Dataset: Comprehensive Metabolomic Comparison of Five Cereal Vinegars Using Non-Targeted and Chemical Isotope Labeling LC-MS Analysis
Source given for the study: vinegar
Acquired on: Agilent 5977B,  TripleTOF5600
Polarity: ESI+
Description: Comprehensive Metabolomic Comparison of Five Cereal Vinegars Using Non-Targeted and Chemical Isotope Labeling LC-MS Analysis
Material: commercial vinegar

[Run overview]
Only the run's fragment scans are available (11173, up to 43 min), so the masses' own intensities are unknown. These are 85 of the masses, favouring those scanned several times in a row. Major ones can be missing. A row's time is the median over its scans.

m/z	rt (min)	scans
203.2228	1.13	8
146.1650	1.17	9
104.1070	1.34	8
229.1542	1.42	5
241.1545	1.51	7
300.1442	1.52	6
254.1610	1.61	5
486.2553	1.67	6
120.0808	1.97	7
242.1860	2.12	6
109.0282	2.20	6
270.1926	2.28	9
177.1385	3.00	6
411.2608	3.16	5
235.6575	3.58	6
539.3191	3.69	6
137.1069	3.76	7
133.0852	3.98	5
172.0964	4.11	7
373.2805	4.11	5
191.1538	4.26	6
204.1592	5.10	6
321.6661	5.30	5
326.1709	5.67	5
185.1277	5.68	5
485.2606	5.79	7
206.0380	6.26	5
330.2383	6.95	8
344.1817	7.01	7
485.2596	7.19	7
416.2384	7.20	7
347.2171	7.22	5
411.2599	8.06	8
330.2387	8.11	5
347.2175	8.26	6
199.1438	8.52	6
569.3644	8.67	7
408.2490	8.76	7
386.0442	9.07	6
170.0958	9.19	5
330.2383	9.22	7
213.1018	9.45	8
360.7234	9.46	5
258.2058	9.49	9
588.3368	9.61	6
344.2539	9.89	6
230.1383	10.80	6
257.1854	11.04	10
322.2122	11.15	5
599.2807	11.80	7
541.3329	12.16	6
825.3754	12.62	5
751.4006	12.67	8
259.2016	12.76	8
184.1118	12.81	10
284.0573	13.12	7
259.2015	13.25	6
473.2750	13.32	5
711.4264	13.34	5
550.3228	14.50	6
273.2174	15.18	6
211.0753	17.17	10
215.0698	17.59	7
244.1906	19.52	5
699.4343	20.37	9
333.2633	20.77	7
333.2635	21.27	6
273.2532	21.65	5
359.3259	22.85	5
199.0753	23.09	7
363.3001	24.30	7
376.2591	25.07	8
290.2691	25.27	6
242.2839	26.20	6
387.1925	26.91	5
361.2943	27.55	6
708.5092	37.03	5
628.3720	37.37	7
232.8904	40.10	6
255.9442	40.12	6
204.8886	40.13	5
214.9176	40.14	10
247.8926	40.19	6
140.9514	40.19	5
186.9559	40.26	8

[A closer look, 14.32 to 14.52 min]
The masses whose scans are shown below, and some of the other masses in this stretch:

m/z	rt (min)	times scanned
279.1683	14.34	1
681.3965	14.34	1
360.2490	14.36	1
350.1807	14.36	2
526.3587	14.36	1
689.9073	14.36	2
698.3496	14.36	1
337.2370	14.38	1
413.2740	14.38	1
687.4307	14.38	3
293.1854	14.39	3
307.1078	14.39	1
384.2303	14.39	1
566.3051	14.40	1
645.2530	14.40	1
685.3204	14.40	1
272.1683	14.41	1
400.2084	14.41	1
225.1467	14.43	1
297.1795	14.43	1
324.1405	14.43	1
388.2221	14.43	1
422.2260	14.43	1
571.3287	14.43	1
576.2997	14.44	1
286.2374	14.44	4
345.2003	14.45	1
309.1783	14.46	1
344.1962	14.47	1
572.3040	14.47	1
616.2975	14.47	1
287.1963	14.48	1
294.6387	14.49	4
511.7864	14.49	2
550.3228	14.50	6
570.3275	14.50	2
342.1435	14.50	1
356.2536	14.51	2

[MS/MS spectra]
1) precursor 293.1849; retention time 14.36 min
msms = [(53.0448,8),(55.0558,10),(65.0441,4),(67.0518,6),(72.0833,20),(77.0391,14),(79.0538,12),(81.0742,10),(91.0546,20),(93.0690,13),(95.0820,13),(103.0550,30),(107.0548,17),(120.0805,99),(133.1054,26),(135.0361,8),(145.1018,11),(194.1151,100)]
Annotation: C16H25N2O3+; most likely C16H24N2O3 as [M+H]+. No structure assigned. Class: Carboxylic acids and derivatives. This scan alone may not settle the call.
Structure candidates for C16H24N2O3 [M+H]+, most likely first:
  CCOC(=O)C(Cc1ccccc1)NC(=O)C(N)C(C)C (29%)
  not listed (71%)

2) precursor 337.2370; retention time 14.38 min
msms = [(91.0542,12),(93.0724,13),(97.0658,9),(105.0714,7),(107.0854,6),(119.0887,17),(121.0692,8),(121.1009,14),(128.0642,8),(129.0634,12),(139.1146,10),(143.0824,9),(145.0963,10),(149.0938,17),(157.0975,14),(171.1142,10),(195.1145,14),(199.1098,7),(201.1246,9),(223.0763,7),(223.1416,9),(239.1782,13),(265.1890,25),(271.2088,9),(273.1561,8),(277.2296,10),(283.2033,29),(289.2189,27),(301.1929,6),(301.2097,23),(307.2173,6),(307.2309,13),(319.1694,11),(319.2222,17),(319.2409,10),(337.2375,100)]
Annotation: Peaks explained: 239.1782 C18H23+, 121.1009 C9H13+, 97.0658 C6H9O+, 91.0542 C7H7+. The ion is C20H33O4+.

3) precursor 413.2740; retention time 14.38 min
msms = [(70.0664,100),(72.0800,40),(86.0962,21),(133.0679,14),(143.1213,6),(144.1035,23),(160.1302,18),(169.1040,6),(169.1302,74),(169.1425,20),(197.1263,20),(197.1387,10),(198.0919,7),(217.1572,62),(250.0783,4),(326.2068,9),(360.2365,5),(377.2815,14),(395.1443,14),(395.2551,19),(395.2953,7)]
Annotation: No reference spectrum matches. Formula: undetermined. Small ions: 86.0962 C5H12N+, 72.0800 C4H10N+. Often a marker: 86.0962 (leucine or isoleucine immonium); isomers are possible.

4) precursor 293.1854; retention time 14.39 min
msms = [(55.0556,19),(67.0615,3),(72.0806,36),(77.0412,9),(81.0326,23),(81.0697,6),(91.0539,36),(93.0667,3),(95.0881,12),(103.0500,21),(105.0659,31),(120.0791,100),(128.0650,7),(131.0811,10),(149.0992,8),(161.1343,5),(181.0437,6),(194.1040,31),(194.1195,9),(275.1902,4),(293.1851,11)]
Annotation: Fragments: 91.0539 C7H7+, 72.0806 C4H10N+. C16H25N2O3+; most likely C16H24N2O3 as [M+H]+. No structure assigned. Class: Carboxylic acids and derivatives.
Structure candidates for C16H24N2O3 [M+H]+, most likely first:
  CCOC(=O)C(Cc1ccccc1)NC(=O)C(N)C(C)C (36%)
  not listed (64%)

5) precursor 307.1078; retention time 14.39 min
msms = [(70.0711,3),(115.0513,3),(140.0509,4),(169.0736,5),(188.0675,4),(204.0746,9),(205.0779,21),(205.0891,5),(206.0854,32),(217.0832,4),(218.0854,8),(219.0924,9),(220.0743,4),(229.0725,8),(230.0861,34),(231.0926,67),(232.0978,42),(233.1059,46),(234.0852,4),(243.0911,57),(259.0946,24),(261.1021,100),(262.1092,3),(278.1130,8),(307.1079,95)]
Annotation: Assigned product ions: 261.1021 C17H13N2O+, 231.0926 C16H11N2+. C18H15N2O3+; most likely C18H14N2O3 as [M+H]+. No structure assigned.

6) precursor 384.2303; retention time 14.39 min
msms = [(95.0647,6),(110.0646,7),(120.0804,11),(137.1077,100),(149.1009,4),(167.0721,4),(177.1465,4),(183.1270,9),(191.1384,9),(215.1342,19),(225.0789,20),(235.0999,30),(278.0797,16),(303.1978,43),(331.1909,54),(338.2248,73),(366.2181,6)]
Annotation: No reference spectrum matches. Formula candidates: C19H34N3O3S+, score 0.46. Neutral losses: CH2O2 to 338.2248. Small ions: 137.1077 C8H13N2+, 120.0804 C8H10N+.

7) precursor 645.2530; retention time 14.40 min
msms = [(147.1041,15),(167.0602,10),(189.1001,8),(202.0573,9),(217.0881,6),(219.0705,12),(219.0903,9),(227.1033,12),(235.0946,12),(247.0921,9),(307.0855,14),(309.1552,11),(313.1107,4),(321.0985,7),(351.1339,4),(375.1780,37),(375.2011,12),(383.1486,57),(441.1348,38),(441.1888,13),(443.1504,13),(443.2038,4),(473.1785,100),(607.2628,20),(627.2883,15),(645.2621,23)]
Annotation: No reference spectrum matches. Formula: undetermined.

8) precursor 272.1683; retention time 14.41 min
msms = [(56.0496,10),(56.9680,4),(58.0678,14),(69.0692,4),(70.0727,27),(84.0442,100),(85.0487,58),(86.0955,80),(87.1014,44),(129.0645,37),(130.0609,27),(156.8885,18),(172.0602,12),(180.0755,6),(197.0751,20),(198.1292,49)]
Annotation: Tentative composition C13H23N2O4+. What was isolated is the M+1 isotope of that ion.

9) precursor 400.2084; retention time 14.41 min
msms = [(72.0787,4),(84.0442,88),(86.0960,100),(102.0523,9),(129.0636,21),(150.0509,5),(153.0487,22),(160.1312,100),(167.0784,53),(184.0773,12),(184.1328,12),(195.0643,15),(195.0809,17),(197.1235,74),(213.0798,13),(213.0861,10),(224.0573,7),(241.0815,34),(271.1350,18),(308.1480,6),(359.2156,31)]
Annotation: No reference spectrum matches. Formula: undetermined. Small ions: 86.0960 C5H12N+, 84.0442 C4H6NO+. Often a marker: 86.0960 (leucine or isoleucine immonium), 84.0442 (glutamate or glutamine fragment); isomers are possible.

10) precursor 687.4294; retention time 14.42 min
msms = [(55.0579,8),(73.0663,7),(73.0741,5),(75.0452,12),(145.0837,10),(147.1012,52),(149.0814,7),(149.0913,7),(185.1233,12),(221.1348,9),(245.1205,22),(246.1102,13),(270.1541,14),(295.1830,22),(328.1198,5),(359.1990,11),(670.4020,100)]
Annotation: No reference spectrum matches. Formula: undetermined. Neutral losses: NH3 to 670.4020. Small ions: 149.0913 C5H13N2O3+, 75.0452 C3H7O2+.

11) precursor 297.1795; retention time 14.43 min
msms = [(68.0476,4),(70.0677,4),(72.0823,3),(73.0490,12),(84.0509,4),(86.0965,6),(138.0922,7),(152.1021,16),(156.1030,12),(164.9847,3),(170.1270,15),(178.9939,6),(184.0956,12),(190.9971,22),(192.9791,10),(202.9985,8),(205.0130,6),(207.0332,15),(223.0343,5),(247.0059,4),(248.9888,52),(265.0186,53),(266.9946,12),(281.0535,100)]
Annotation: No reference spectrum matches. Formula: undetermined. Small ions: 156.1030 C8H14NO2+, 138.0922 C8H12NO+, 86.0965 C5H12N+.

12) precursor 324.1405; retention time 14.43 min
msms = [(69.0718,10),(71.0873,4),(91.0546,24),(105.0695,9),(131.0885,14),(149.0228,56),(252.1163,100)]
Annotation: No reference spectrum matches. Formula: undetermined. Small ions: 105.0695 C8H9+, 91.0546 C7H7+. Often a marker: 91.0546 (benzyl or tropylium); isomers are possible.

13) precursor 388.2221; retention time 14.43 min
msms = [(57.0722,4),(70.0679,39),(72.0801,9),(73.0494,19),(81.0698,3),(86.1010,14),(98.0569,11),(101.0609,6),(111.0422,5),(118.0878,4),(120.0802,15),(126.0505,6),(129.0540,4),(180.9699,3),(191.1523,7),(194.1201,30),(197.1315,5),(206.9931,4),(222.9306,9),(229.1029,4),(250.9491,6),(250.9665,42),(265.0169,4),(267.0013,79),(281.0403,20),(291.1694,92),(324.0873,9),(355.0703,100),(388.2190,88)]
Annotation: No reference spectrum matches. Formula: undetermined. Small ions: 101.0609 C5H9O2+, 72.0801 C4H10N+.

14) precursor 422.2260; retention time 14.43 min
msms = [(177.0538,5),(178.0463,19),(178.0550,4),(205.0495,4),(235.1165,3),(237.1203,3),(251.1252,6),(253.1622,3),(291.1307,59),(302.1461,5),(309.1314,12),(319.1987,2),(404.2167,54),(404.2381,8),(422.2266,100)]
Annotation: Fragments: 404.2167 C19H31N3NaO5+, 291.1307 C13H20N2NaO4+, 178.0463 C4H8N3O5+. Tentative composition C19H33N3NaO6+.

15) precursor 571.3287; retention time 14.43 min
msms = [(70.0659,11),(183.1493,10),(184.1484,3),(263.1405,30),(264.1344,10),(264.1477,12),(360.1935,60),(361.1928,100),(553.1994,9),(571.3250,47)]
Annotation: C30H44N5O6+; most likely C30H43N5O6 as [M+H]+. No structure assigned. What was isolated is the M+1 isotope of that ion.

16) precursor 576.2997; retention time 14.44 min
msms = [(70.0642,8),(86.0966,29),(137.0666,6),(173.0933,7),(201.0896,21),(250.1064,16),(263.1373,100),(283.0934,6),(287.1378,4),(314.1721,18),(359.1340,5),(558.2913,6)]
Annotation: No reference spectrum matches. Formula: undetermined. Small ions: 86.0966 C5H12N+, 70.0642 C4H8N+. Often a marker: 86.0966 (leucine or isoleucine immonium); isomers are possible.

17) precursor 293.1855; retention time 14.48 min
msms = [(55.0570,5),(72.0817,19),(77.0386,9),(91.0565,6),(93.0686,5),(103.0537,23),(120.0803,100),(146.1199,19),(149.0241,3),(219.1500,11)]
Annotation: C16H25N2O3+; most likely C16H24N2O3 as [M+H]+. No structure assigned. Class: Carboxylic acids and derivatives.
Structure candidates for C16H24N2O3 [M+H]+, most likely first:
  CCOC(=O)C(NC(=O)C(N)Cc1ccccc1)C(C)C (in silico) (14%)
  not listed (86%)

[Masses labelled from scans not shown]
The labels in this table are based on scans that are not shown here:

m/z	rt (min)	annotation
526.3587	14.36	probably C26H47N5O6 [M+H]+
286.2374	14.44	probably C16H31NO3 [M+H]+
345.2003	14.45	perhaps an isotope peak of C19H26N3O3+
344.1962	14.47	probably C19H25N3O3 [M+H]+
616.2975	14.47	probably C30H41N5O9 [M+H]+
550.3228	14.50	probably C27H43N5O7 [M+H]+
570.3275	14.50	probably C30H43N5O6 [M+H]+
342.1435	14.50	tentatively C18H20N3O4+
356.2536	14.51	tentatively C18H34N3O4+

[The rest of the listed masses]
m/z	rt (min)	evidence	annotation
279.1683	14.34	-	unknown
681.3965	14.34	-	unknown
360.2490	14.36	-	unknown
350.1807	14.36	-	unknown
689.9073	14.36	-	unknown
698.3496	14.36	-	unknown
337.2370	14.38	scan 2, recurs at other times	probably C20H33O4+ (perhaps background, or a peak's tail)
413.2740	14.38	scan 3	unknown
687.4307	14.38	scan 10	unknown
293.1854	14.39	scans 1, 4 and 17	probably C16H24N2O3 [M+H]+
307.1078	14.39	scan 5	probably C18H14N2O3 [M+H]+
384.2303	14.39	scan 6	unknown
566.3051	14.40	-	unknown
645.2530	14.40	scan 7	unknown
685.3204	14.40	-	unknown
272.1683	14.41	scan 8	perhaps an isotope peak of C13H23N2O4+
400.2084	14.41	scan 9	unknown
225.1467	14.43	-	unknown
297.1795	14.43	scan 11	unknown
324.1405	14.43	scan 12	unknown
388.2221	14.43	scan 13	unknown
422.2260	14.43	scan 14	tentatively C19H33N3NaO6+
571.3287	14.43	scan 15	perhaps an isotope peak of C30H44N5O6+
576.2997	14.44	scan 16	unknown
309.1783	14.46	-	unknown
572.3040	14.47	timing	probably [M+Na]+ of the molecule that gives 550.3228 (C27H43N5O7)
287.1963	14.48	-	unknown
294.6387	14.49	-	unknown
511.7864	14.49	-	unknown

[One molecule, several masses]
- At 14.50 min, 2 masses probably come from one molecule, C27H43N5O7: 550.3228 [M+H]+ and 572.3040 [M+Na]+.